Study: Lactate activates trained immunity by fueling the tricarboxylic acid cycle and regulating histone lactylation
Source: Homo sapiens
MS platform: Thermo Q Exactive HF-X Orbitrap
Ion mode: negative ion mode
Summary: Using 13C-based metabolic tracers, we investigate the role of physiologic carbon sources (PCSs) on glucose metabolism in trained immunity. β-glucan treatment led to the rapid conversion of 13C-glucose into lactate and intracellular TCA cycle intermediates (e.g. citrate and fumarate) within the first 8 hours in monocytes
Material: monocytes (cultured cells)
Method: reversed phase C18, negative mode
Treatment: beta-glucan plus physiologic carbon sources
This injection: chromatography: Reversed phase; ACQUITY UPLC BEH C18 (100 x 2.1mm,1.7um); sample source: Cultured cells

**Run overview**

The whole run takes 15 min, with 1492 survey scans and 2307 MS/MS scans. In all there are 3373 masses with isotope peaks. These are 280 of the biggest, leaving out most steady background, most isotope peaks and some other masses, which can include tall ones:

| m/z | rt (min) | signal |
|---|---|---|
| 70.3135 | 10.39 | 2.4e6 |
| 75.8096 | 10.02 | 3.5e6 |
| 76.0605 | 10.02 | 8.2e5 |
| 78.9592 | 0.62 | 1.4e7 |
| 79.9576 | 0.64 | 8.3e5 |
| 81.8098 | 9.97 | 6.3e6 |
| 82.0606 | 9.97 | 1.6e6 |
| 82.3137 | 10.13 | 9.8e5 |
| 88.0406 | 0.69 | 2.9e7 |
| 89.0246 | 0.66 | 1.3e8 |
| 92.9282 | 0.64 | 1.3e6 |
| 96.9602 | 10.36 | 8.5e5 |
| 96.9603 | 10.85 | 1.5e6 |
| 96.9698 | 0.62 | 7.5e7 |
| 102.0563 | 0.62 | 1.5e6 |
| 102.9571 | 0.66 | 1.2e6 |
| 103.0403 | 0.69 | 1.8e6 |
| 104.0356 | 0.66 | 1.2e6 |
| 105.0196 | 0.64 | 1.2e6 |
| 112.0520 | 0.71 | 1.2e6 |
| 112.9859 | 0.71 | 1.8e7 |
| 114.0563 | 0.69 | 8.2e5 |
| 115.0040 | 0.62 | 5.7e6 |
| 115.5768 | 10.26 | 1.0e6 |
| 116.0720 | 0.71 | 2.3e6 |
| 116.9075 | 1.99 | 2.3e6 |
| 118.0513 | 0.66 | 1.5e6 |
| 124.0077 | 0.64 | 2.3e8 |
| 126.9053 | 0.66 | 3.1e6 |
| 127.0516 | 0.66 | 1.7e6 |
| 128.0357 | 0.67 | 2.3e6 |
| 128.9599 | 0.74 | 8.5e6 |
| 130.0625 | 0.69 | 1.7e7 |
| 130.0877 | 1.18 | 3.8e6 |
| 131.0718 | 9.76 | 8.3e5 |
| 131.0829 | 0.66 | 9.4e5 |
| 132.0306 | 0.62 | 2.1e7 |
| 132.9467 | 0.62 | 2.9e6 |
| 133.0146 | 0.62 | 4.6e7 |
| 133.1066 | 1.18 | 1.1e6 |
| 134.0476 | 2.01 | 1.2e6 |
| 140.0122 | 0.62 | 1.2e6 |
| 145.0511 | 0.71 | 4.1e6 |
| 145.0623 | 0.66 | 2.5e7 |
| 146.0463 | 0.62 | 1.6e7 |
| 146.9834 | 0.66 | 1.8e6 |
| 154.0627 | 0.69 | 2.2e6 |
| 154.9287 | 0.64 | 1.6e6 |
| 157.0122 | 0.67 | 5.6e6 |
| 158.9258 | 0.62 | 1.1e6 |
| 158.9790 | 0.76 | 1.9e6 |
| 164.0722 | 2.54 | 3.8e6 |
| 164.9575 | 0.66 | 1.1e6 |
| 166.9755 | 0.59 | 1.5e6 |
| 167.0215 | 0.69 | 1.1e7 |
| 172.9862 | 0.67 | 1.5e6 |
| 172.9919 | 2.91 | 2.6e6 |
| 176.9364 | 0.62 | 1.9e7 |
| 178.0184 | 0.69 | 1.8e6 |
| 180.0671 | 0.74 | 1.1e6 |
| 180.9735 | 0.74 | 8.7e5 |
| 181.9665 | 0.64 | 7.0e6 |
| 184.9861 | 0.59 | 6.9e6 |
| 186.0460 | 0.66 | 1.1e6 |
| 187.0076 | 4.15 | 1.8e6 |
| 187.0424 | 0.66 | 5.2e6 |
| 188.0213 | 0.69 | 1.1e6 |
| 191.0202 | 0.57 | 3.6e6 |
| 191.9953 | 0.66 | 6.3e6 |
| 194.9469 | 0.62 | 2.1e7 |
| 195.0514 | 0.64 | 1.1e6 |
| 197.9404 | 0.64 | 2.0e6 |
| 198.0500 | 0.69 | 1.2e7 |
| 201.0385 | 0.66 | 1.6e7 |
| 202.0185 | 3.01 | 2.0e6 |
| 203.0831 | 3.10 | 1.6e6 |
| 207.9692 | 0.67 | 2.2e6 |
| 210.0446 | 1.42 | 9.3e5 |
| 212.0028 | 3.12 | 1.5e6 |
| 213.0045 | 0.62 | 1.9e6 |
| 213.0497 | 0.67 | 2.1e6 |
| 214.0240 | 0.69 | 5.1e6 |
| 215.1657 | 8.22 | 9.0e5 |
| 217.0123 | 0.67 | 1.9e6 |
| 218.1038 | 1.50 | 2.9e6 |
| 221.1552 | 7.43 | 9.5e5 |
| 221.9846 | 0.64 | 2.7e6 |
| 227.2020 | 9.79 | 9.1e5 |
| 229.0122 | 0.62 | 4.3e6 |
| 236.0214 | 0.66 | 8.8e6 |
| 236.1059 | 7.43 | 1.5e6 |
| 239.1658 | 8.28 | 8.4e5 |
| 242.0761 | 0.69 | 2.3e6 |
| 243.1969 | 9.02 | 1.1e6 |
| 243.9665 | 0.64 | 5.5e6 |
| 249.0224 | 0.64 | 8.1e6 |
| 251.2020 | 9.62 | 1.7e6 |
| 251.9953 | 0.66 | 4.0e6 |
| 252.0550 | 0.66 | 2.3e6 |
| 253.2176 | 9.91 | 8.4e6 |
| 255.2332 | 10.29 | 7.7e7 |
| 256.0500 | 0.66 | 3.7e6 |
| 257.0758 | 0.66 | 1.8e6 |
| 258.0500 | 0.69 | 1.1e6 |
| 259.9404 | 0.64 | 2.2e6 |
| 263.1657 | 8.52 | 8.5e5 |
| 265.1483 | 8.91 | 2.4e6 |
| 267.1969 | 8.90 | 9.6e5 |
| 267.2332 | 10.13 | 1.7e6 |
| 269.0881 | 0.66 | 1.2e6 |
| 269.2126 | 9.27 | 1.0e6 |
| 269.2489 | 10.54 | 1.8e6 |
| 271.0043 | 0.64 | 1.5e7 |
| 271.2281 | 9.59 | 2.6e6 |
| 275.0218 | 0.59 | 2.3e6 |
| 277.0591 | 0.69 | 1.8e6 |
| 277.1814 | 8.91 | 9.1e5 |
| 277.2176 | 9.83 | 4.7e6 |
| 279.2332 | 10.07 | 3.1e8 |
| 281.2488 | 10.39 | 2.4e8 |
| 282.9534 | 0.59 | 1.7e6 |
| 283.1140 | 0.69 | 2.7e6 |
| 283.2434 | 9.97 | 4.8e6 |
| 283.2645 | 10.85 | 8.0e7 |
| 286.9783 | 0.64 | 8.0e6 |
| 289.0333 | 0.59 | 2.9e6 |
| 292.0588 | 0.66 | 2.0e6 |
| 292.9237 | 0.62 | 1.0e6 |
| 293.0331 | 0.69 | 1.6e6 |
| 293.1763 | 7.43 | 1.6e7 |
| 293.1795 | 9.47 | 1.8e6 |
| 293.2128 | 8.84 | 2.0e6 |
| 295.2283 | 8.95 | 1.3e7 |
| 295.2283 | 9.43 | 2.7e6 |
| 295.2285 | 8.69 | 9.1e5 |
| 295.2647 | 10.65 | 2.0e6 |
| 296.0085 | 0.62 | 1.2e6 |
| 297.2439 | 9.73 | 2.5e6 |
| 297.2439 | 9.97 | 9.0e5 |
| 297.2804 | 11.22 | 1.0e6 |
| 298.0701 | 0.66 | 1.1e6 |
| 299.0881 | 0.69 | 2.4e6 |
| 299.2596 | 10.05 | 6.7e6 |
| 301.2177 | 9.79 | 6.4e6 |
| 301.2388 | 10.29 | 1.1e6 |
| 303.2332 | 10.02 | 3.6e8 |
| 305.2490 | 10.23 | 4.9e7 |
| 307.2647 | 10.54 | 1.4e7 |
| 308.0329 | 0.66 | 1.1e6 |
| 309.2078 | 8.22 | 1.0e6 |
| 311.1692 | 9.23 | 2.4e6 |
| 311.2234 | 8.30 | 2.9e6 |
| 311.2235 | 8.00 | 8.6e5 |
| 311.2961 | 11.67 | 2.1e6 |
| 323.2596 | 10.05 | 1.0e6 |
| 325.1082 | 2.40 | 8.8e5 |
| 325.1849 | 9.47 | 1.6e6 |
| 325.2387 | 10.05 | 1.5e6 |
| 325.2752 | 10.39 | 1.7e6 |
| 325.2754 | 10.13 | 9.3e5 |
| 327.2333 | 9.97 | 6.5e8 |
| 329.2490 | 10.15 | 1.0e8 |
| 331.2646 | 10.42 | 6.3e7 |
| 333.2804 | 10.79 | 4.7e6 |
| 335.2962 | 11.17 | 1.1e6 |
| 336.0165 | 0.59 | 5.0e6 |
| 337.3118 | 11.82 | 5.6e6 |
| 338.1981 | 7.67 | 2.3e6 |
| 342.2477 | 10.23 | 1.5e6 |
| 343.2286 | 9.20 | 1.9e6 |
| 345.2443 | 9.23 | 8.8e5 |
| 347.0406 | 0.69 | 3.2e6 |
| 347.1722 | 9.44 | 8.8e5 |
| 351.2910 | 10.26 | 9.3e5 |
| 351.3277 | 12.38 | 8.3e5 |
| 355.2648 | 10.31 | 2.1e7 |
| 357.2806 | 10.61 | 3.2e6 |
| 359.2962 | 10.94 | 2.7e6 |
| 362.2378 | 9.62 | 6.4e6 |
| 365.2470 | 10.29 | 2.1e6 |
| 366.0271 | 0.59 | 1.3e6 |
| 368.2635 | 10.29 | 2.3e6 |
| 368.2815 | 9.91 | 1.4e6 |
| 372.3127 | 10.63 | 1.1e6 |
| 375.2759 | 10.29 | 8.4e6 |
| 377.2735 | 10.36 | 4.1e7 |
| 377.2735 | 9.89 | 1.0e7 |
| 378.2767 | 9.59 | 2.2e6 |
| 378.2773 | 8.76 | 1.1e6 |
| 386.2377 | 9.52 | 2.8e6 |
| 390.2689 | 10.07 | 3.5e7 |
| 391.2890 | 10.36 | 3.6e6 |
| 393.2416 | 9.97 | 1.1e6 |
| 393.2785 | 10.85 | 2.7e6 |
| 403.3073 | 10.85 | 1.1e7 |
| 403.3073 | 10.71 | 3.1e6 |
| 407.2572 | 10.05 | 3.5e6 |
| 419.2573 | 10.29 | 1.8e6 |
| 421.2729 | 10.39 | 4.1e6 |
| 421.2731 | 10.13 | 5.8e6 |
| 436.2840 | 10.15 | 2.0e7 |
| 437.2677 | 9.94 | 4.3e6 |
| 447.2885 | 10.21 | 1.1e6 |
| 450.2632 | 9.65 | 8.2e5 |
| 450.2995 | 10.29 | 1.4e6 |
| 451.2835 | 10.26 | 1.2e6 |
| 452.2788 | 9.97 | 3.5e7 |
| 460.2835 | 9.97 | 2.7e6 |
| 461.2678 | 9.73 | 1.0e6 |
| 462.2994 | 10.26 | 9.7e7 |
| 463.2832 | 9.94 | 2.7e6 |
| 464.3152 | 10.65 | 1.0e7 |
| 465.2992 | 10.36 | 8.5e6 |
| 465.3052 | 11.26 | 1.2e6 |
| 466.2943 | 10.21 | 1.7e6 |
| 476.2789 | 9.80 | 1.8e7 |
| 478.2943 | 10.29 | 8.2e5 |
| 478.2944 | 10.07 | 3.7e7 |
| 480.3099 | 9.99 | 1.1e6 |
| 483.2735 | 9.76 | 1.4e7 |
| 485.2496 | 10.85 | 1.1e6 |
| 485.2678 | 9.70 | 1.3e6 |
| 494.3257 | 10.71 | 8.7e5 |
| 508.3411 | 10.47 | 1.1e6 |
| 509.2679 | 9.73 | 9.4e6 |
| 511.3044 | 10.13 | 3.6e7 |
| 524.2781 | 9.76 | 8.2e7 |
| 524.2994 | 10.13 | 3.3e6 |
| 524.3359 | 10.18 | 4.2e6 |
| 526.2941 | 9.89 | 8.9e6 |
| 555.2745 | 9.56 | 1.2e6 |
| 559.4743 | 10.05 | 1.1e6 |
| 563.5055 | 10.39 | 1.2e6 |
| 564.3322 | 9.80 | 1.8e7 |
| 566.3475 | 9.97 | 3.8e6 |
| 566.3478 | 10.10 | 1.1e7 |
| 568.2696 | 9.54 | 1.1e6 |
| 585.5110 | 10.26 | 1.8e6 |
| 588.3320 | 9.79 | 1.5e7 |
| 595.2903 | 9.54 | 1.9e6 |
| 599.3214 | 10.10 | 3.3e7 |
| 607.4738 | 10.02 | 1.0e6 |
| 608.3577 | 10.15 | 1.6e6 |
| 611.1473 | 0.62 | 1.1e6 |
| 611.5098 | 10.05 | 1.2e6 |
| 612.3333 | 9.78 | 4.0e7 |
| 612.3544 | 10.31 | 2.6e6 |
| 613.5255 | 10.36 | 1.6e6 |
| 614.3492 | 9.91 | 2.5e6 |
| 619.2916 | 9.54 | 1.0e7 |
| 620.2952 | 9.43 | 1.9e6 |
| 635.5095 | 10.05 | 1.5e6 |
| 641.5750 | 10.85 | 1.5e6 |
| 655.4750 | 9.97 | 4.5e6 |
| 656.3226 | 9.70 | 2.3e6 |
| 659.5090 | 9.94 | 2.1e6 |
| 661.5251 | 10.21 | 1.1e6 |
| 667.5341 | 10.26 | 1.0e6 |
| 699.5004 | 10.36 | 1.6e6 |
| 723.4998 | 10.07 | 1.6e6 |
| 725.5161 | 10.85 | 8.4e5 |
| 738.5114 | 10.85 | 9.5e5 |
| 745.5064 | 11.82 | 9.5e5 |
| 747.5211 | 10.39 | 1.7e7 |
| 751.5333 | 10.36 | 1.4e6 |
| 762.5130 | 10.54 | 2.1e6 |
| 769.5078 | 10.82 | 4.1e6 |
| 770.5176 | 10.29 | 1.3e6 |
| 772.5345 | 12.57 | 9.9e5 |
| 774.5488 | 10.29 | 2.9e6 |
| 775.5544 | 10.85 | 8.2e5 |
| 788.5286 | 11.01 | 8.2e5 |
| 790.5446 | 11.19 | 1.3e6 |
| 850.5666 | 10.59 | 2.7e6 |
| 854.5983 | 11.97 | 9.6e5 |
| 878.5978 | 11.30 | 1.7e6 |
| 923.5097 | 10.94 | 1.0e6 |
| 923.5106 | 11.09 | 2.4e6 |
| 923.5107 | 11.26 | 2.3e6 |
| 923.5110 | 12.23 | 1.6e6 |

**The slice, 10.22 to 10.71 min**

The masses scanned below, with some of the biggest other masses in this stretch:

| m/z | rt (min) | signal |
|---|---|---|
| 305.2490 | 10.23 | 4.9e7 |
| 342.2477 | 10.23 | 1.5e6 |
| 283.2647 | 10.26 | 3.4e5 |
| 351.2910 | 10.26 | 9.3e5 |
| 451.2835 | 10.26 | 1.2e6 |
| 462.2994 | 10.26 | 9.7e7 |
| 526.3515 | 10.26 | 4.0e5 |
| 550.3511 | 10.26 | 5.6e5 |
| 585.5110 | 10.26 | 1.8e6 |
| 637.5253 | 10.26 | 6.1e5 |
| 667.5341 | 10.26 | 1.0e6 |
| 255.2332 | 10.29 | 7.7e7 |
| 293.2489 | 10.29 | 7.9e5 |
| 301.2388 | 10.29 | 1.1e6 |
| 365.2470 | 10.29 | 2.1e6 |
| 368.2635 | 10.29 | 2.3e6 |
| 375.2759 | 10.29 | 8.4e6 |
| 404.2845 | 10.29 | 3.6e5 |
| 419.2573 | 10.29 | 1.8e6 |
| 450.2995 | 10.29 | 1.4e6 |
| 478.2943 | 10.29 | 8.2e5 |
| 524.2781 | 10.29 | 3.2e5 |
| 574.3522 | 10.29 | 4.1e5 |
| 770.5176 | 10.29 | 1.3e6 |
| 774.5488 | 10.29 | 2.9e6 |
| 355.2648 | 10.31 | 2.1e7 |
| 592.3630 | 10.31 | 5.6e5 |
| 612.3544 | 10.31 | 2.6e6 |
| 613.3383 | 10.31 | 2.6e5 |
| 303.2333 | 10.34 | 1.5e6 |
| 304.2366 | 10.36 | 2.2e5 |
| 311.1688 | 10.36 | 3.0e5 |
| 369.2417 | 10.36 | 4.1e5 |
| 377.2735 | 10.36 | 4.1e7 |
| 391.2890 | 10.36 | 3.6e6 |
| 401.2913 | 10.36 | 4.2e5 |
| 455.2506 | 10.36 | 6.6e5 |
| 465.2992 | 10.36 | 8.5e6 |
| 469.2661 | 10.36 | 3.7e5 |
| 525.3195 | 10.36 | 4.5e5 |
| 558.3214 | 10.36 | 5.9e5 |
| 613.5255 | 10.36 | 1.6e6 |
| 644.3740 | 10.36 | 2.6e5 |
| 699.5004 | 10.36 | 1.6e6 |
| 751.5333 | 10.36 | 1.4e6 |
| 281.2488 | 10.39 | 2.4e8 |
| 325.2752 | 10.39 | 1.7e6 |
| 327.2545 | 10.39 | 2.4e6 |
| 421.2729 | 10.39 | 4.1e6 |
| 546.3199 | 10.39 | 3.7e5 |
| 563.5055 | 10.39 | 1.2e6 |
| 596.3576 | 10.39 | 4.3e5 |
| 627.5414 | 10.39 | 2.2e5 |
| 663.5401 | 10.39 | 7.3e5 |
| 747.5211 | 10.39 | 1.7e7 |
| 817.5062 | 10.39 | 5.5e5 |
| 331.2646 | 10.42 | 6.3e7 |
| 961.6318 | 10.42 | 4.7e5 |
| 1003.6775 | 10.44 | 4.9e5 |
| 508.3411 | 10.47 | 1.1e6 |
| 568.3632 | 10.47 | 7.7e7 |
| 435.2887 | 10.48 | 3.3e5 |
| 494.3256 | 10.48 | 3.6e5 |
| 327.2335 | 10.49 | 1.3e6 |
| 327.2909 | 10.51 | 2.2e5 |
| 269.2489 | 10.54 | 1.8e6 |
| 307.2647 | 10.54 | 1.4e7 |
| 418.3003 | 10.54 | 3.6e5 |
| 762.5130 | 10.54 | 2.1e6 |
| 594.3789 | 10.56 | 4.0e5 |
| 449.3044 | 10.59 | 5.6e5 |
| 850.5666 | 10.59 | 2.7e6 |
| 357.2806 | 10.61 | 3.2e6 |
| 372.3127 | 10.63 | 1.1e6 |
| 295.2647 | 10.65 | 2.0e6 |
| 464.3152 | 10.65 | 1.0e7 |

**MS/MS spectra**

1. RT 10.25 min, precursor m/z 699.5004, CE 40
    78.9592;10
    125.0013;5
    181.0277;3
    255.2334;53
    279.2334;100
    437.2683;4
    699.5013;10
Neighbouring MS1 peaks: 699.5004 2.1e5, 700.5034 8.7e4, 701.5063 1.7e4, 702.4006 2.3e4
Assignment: Ion C39H72O8P-, likely [M-H]- of C39H73O8P; structure open.
Annotated peaks:
  78.9592 O3P-
  125.0013 C2H6O4P-
  255.2334 C16H31O2-
  279.2334 C18H31O2-
  699.5013 precursor

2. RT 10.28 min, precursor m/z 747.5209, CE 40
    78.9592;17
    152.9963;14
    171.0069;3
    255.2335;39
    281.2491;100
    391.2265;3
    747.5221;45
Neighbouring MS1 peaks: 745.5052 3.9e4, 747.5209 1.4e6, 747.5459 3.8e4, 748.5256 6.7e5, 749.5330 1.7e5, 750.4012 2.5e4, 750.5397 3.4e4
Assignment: [M-H]- of PG 16:0_18:1, C40H77O10P (rule-based lipid annotation).
Annotated peaks:
  78.9592 O3P-
  152.9963 C3H6O5P-
  255.2335 C16H31O2-
  281.2491 C18H33O2-
  747.5221 precursor

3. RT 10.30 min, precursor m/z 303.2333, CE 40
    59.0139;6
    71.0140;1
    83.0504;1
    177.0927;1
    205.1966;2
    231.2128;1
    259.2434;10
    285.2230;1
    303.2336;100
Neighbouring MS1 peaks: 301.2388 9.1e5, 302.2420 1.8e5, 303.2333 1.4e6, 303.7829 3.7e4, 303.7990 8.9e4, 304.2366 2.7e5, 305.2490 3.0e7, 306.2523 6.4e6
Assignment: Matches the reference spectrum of FA 20:4: C20H32O2, ion [M-H]-. Double-bond position and branching are not determined.
Annotated peaks:
  59.0139 C2H3O2-
  71.0140 C3H3O2-
  83.0504 C5H7O-
  177.0927 C11H13O2-
  205.1966 C15H25- (loss of C5H6O2)
  231.2128 C17H27- (loss of C3H4O2)
  259.2434 C19H31- (loss of CO2)
  285.2230 C20H29O- (loss of H2O)
  303.2336 precursor

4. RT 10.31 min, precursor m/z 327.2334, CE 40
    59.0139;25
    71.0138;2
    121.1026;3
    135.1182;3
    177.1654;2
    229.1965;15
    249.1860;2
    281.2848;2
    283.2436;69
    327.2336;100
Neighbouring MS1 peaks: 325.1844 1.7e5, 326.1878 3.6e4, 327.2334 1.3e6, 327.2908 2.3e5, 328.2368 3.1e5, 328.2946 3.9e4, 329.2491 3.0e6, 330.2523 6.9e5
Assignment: Best ion formula, uncertain: C20H32NaO2-. Class: Fatty Acyls. This ion alone may not settle the call.
Annotated peaks:
  59.0139 C2H3O2-
  121.1026 C9H13-
  135.1182 C10H15-
  229.1965 C17H25- (loss of C3H7NaO2)
  327.2336 precursor

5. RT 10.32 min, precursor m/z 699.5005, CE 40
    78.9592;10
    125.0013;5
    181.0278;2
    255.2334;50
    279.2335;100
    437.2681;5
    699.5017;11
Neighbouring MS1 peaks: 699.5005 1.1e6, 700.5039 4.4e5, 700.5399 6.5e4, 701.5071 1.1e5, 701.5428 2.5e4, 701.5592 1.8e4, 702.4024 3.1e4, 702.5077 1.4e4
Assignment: Ion C39H72O8P-, likely [M-H]- of C39H73O8P; structure open.
Annotated peaks:
  78.9592 O3P-
  125.0013 C2H6O4P-
  255.2334 C16H31O2-
  279.2335 C18H31O2-
  437.2681 C21H42O7P-
  699.5017 precursor

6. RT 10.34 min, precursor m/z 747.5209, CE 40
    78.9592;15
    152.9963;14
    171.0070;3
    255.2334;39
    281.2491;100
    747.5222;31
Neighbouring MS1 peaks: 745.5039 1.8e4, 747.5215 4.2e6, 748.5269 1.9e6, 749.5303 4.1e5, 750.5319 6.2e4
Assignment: Fragments are those of a phosphatidylglycerol (or its isomer BMP). Mass fits PG 16:0_18:1, C40H77O10P, as [M-H]-. Chain lengths come from the fragments; sn-positions and double-bond positions are open.
Annotated peaks:
  78.9592 O3P-
  152.9963 C3H6O5P-
  255.2334 C16H31O2-
  281.2491 C18H33O2-
  747.5222 precursor

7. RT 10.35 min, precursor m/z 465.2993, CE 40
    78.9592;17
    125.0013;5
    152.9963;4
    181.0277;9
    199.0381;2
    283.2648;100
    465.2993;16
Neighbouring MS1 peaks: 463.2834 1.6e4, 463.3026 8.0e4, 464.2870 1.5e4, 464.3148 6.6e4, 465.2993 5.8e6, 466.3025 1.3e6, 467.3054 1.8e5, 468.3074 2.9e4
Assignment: Ion C23H46O7P-, likely [M-H]- of C23H47O7P; structure open.
Candidates for C23H47O7P [M-H]-, with the chance of each:
  CCCCCCCCCCCCCCCCCC(=O)OCC(O)COP(=O)(O)OCC (in silico): 0.17
  not listed: 0.83
Annotated peaks:
  78.9592 O3P-
  125.0013 C2H6O4P-
  152.9963 C3H6O5P-
  181.0277 C5H10O5P-
  283.2648 C18H35O2-
  465.2993 precursor

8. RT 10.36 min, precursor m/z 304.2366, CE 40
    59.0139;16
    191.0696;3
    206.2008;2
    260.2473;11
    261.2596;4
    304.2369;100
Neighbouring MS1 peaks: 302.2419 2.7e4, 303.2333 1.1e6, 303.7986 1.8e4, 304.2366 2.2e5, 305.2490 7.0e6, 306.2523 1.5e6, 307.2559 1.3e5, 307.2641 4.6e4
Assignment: The ion is C20H31O2-. What was isolated is the M+1 isotope of that ion.

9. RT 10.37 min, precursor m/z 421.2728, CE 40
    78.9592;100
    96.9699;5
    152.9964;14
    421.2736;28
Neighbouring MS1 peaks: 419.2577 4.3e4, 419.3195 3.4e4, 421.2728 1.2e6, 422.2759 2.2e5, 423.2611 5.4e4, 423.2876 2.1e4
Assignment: Ion C21H42O6P-, likely [M-H]- of C21H43O6P; structure open.
Candidates for C21H43O6P [M-H]-, with the chance of each:
  1-O-octadecylglycerone 3-phosphate, CCCCCCCCCCCCCCCCCCOCC(=O)COP(=O)(O)O: 0.28
  2,3-dihydroxypropyl [(Z)-octadec-9-enyl] hydrogen phosphate, CCCCCCCCC=CCCCCCCCCOP(=O)(O)OCC(O)CO: 0.03
  not listed: 0.69
Annotated peaks:
  78.9592 O3P-
  96.9699 H2O4P-
  152.9964 C3H6O5P-
  421.2736 precursor

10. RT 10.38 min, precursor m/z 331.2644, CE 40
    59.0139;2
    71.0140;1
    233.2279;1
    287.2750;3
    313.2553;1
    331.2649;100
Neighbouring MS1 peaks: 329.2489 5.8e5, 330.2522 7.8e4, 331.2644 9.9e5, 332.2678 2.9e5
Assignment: The ion is C22H35O2-. Class: Fatty Acyls.
Annotated peaks:
  59.0139 C2H3O2-
  71.0140 C3H3O2-
  233.2279 C17H29- (loss of C5H6O2)
  287.2750 C21H35- (loss of CO2)
  313.2553 C22H33O- (loss of H2O)
  331.2649 precursor

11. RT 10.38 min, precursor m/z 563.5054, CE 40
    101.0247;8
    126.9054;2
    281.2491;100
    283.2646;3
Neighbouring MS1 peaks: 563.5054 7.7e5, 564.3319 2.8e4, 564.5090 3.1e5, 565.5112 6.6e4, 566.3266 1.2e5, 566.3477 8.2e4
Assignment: The ion is C36H67O4-. Class: Fatty Acyls.
Annotated peaks:
  101.0247 C4H5O3-
  281.2491 C18H33O2-

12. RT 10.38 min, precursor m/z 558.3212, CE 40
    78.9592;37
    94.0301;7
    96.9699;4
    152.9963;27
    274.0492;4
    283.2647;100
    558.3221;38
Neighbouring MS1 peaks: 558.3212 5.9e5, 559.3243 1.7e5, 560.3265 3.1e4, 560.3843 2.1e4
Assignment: Candidate ion formulas, none certain: C28H49NO8P-, score 0.75. Top candidate: [M-H]- of C28H50NO8P. If C28H49NO8P-: fragment formulas: 283.2647 C18H35O2-, 274.0492 C10H13NO6P-, 152.9963 C3H6O5P-, 94.0301 C5H4NO-, 78.9592 O3P-.

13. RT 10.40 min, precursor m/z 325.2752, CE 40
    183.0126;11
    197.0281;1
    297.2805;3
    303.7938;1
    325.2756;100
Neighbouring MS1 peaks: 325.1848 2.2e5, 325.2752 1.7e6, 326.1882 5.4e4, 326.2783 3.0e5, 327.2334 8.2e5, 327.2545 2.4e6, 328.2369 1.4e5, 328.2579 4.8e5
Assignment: Best ion formula, uncertain: C20H37O3-.

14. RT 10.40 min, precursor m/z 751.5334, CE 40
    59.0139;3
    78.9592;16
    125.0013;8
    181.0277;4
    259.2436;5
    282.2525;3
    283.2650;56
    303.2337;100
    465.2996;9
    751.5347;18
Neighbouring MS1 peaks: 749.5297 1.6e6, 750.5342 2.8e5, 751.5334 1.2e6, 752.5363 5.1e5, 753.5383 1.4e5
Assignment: Ion C43H76O8P-, likely [M-H]- of C43H77O8P; structure open.
Candidates for C43H77O8P [M-H]-, with the chance of each:
  CCCCCC=CCC=CCC=CCC=CCCCC(=O)OC(COC(=O)CCCCCCCCCCCCCCCCC)COP(=O)(O)OCC: 0.46
  CCCCCC=CCC=CCC=CCCCCCCCCC(=O)OC(COC(=O)CCCCCCCC=CCCCCCC)COP(=O)(O)OCC: 0.14
  CCC=CCC=CCC=CCC=CCCCCC(=O)OC(COC(=O)CCCCCCCCCCCCCCCCCCC)COP(=O)(O)OCC: 0.06
  CCC=CCC=CCC=CCC=CCCCCCCC(=O)OC(COC(=O)CCCCCCCCCCCCCCCCCC)COP(=O)(O)OC: 0.04
  not listed: 0.30
Annotated peaks:
  78.9592 O3P-
  125.0013 C2H6O4P-
  259.2436 C19H31-
  283.2650 C18H35O2-
  303.2337 C20H31O2-
  465.2996 C23H46O7P-
  751.5347 precursor

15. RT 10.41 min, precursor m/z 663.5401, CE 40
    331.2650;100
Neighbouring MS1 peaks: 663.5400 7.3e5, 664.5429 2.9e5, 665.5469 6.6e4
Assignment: The ion is C44H71O4-.
Annotated peaks:
  331.2650 C22H35O2-

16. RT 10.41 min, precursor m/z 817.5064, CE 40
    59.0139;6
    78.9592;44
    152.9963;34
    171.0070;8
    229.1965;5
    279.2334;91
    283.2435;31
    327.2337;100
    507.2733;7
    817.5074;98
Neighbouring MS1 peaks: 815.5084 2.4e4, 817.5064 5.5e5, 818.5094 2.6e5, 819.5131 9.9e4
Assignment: PG 18:2_22:6, C46H75O10P, [M-H]-; phosphatidylglycerol (or its isomer BMP) by its class-specific fragments.
Annotated peaks:
  59.0139 C2H3O2-
  78.9592 O3P-
  152.9963 C3H6O5P-
  171.0070 C3H8O6P-
  229.1965 C17H25-
  279.2334 C18H31O2-
  283.2435 C21H31-
  817.5074 precursor

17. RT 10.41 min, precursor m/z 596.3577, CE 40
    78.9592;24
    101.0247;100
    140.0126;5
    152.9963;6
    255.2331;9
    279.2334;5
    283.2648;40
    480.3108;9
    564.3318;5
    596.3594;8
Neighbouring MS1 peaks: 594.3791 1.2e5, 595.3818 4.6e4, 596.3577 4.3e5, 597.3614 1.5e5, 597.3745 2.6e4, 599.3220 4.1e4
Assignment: Best ion formula, uncertain: C28H55NO10P-. Class: Glycerophospholipids.
Annotated peaks:
  78.9592 O3P-
  101.0247 C4H5O3-
  140.0126 C2H7NO4P-
  152.9963 C3H6O5P-
  255.2331 C16H31O2-
  279.2334 C18H31O2-
  283.2648 C18H35O2-
  480.3108 C23H47NO7P-
  564.3318 C27H51NO9P- (loss of CH4O)
  596.3594 precursor

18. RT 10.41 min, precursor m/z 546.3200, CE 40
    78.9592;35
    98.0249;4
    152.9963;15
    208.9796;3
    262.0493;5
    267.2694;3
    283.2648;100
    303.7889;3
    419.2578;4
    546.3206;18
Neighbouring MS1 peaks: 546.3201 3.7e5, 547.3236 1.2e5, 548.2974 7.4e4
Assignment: Best ion formula, uncertain: C27H49NO8P-. Class: Glycerophospholipids.
Annotated peaks:
  78.9592 O3P-
  98.0249 C4H4NO2-
  152.9963 C3H6O5P-
  283.2648 C18H35O2-
  419.2578 C21H40O6P-
  546.3206 precursor

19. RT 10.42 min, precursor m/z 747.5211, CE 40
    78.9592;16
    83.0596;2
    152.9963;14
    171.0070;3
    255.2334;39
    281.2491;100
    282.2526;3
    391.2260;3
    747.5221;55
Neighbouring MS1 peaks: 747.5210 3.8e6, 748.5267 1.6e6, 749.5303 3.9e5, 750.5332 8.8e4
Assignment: Lipid: PG 16:0_18:1 (C40H77O10P, [M-H]-).
Annotated peaks:
  78.9592 O3P-
  152.9963 C3H6O5P-
  255.2334 C16H31O2-
  281.2491 C18H33O2-
  747.5221 precursor

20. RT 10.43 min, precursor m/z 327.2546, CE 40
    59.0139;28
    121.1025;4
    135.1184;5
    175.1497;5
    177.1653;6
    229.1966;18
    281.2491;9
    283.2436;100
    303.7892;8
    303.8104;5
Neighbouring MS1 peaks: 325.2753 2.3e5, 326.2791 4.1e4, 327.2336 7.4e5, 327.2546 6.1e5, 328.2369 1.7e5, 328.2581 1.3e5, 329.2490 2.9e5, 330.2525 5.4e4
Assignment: The ion is C19H35O4-. The spectrum may be mixed.

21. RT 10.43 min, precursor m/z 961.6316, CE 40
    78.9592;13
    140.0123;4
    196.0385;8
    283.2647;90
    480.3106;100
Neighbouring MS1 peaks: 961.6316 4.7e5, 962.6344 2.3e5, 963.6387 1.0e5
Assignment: The ion is C46H95N2O14P2-.
Annotated peaks:
  78.9592 O3P-
  140.0123 C2H7NO4P-
  196.0385 C5H11NO5P-
  283.2647 C18H35O2-

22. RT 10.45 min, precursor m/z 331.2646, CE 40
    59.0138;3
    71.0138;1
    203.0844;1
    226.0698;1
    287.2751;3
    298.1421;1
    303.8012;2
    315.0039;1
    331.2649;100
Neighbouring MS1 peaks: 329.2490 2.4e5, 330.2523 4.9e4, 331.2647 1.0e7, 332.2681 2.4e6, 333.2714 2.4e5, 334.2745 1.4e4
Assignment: Ion C22H35O2-, likely [M-H]- of C22H36O2; structure open.
Annotated peaks:
  59.0138 C2H3O2-
  71.0138 C3H3O2-
  287.2751 C21H35- (loss of CO2)
  331.2649 precursor

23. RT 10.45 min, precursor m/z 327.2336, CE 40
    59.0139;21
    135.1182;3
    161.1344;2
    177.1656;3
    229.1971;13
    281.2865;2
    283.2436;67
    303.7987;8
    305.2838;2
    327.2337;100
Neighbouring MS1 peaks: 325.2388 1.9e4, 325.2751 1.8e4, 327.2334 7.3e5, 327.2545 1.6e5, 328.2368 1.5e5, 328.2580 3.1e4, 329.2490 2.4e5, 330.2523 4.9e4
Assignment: [M-H]- of FA 22:6, C22H32O2.
Annotated peaks:
  59.0139 C2H3O2-
  135.1182 C10H15-
  177.1656 C13H21-
  229.1971 C17H25- (loss of C5H6O2)
  283.2436 C21H31- (loss of CO2)
  327.2337 precursor

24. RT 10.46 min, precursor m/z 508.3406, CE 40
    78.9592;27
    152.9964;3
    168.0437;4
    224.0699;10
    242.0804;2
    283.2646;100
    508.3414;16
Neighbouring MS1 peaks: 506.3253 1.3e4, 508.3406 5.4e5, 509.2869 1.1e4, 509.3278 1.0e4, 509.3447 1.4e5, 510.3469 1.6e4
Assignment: Ion C25H51NO7P-, likely [M-H]- of C25H52NO7P; structure open.
Candidates for C25H52NO7P [M-H]-, with the chance of each:
  CCCCCCCCCCCCCCCCCC(=O)OCC(O)COP(=O)(O)OCCN(C)C: 0.47
  not listed: 0.53
Annotated peaks:
  78.9592 O3P-
  168.0437 C4H11NO4P-
  224.0699 C7H15NO5P-
  283.2646 C18H35O2-
  508.3414 precursor

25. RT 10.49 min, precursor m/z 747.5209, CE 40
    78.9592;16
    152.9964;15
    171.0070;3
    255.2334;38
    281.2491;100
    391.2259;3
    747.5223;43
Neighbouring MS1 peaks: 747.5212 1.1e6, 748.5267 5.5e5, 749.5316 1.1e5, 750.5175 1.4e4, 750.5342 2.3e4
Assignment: Fragments are those of a phosphatidylglycerol (or its isomer BMP). Mass fits PG 16:0_18:1, C40H77O10P, as [M-H]-.
Annotated peaks:
  78.9592 O3P-
  152.9964 C3H6O5P-
  255.2334 C16H31O2-
  281.2491 C18H33O2-
  747.5223 precursor

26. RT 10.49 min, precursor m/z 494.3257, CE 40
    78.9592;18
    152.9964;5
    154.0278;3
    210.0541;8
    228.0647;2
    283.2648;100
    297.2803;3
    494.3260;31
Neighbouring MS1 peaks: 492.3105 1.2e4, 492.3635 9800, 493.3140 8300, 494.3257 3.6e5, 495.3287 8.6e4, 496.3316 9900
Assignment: Ion C24H49NO7P-, likely [M-H]- of C24H50NO7P; structure open.
Annotated peaks:
  78.9592 O3P-
  152.9964 C3H6O5P-
  210.0541 C6H13NO5P-
  283.2648 C18H35O2-
  494.3260 precursor

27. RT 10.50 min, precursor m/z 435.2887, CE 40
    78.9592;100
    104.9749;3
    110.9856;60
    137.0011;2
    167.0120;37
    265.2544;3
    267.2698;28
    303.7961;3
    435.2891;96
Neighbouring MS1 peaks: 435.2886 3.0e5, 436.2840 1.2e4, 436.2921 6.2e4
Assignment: The ion is C22H44O6P-.
Annotated peaks:
  78.9592 O3P-
  110.9856 CH4O4P-
  167.0120 C4H8O5P-
  267.2698 C18H35O-
  435.2891 precursor

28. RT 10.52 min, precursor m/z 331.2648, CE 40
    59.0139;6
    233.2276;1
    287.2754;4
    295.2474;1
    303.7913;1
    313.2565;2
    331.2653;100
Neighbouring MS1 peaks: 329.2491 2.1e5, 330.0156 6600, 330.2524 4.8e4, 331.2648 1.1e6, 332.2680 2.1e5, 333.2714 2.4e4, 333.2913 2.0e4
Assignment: Ion C22H35O2-, likely [M-H]- of C22H36O2; structure open.
Annotated peaks:
  59.0139 C2H3O2-
  233.2276 C17H29- (loss of C5H6O2)
  287.2754 C21H35- (loss of CO2)
  313.2565 C22H33O- (loss of H2O)
  331.2653 precursor

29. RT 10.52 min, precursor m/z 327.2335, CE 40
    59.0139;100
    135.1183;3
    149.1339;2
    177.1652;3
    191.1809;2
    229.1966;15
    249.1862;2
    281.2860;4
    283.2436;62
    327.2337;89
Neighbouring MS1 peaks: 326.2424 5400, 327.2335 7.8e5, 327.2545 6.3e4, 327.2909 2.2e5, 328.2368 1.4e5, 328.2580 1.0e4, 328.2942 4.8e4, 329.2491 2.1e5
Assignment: The ion is C22H31O2-.
Annotated peaks:
  59.0139 C2H3O2-
  229.1966 C17H25- (loss of C5H6O2)
  283.2436 C21H31- (loss of CO2)
  327.2337 precursor

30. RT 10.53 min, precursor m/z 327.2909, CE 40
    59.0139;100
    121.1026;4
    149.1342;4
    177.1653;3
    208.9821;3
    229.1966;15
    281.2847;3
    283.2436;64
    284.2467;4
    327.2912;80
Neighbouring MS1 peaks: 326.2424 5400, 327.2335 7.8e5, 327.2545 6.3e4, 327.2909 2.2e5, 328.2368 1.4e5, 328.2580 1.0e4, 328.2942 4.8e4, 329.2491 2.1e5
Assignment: Best ion formula, uncertain: C20H39O3-. The spectrum may be mixed.
Annotated peaks:
  59.0139 C2H3O2-
  229.1966 C17H25-
  327.2912 precursor

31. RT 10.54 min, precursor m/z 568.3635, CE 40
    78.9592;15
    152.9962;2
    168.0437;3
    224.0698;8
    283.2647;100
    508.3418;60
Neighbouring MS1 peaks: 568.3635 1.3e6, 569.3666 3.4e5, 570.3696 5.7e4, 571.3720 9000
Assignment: lysophosphatidylcholine; LPC 18:0; C26H54NO7P; [M+HCOO]-.
Annotated peaks:
  78.9592 O3P-
  224.0698 C7H15NO5P-
  283.2647 C18H35O2-
  508.3418 C25H51NO7P- (loss of C2H4O2)

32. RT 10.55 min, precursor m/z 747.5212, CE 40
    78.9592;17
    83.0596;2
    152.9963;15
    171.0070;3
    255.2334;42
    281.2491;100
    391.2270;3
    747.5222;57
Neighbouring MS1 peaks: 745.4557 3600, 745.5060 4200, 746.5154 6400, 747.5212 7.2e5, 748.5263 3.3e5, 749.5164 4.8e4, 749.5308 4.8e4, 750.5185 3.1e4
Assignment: phosphatidylglycerol (or its isomer BMP); PG 16:0_18:1; C40H77O10P; [M-H]-.
Annotated peaks:
  78.9592 O3P-
  152.9963 C3H6O5P-
  255.2334 C16H31O2-
  281.2491 C18H33O2-
  747.5222 precursor

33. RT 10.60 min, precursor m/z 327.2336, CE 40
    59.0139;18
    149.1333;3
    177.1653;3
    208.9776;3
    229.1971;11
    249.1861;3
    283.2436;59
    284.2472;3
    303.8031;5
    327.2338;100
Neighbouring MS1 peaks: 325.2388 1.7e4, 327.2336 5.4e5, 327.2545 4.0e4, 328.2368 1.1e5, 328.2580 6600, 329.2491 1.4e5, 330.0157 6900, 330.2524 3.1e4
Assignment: [M-H]- of FA 22:6, C22H32O2.
Annotated peaks:
  59.0139 C2H3O2-
  149.1333 C11H17-
  177.1653 C13H21-
  229.1971 C17H25- (loss of C5H6O2)
  249.1861 C16H25O2- (loss of C6H6)
  283.2436 C21H31- (loss of CO2)
  327.2338 precursor

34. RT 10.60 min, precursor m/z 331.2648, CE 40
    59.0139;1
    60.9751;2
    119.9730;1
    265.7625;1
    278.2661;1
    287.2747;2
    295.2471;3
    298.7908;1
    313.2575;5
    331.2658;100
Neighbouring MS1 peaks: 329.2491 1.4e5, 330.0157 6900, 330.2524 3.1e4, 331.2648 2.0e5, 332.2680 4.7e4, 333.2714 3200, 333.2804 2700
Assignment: Best ion formula, uncertain: C22H35O2-.

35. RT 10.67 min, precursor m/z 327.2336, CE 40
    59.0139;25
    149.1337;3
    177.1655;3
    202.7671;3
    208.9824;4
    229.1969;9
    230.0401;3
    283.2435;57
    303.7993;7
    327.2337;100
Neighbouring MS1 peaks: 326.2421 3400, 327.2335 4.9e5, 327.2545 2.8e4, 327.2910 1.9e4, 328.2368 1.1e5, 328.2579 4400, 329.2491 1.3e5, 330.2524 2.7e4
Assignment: The ion is C22H31O2-.
Annotated peaks:
  59.0139 C2H3O2-
  149.1337 C11H17-
  177.1655 C13H21-
  229.1969 C17H25- (loss of C5H6O2)
  283.2435 C21H31- (loss of CO2)
  327.2337 precursor

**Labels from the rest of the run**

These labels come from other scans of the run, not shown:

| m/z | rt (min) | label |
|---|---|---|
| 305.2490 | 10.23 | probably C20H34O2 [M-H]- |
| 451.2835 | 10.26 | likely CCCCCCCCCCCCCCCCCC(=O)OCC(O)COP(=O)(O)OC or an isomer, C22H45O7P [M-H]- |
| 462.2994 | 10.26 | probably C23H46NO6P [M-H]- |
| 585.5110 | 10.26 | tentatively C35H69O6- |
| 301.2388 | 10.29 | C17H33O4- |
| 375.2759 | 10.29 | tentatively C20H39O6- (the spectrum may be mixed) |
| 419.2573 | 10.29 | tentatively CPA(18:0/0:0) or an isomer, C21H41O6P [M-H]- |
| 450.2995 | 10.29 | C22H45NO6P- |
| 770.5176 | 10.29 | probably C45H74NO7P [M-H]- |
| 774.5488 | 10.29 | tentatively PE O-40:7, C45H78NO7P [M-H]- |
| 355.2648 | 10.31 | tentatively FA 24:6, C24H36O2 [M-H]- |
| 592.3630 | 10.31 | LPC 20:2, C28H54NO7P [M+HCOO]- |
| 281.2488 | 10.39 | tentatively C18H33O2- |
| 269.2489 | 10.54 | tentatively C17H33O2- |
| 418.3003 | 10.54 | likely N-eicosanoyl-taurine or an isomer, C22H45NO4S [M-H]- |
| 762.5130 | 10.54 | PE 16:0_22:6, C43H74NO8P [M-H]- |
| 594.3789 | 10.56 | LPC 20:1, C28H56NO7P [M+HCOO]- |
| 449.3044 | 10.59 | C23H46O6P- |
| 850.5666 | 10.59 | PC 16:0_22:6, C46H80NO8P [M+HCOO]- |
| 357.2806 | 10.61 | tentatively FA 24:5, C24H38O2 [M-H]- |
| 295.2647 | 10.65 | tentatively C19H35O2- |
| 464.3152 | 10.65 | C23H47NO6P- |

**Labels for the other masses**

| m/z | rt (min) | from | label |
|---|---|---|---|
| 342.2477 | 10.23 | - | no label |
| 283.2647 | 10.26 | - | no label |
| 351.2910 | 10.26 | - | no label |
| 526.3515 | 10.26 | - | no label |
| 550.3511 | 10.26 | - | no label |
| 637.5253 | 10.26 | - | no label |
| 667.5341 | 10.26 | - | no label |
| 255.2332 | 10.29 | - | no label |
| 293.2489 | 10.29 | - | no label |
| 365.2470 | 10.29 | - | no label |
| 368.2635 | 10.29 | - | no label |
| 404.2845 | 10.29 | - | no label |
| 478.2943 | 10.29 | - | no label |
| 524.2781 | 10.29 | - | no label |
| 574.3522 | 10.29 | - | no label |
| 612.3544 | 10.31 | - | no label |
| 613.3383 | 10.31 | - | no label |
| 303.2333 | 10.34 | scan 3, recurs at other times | putatively FA 20:4, C20H32O2 [M-H]- (perhaps background, or a peak's tail) |
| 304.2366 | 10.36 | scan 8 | perhaps an isotope peak of C20H31O2- |
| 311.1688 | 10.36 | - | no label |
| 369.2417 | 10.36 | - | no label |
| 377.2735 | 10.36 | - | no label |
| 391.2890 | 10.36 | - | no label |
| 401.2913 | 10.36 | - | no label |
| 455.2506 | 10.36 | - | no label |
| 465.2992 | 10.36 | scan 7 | probably C23H47O7P [M-H]- |
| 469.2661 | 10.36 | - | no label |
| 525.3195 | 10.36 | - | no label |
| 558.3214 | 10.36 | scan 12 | no label |
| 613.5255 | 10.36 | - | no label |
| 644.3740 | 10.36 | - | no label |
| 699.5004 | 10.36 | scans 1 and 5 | probably C39H73O8P [M-H]- |
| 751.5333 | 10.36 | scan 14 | probably C43H77O8P [M-H]- |
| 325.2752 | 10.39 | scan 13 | tentatively C20H37O3- |
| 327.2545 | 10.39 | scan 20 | probably C19H35O4- (the spectrum may be mixed) |
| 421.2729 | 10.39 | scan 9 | probably C21H43O6P [M-H]- |
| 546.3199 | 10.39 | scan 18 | tentatively C27H49NO8P- |
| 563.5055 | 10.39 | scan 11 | C36H67O4- |
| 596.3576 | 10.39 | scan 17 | tentatively C28H55NO10P- |
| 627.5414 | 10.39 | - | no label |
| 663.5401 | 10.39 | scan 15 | C44H71O4- |
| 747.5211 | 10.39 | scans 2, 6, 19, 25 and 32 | PG 16:0_18:1 or its isomer BMP, C40H77O10P [M-H]- |
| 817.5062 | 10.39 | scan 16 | PG 18:2_22:6 or its isomer BMP, C46H75O10P [M-H]- |
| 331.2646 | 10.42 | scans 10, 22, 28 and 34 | probably C22H36O2 [M-H]- |
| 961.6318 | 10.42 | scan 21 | C46H95N2O14P2- |
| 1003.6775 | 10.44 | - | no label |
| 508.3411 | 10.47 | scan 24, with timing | C25H51NO7P-, probably an in-source fragment of the molecule that gives 568.3632 (LPC 18:0) |
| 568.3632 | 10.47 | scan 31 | LPC 18:0, C26H54NO7P [M+HCOO]- |
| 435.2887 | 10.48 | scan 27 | C22H44O6P- |
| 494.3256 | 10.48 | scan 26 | probably C24H50NO7P [M-H]- |
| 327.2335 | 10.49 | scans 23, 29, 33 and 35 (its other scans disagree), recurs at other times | FA 22:6, C22H32O2 [M-H]- (perhaps background, or a peak's tail) |
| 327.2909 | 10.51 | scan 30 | tentatively C20H39O3- (the spectrum may be mixed) |
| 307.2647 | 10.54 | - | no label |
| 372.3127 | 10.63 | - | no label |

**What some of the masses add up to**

- At 10.47 min, 2 masses probably come from one molecule, LPC 18:0 (C26H54NO7P): 568.3632 [M+HCOO]- and 508.3411 fragment.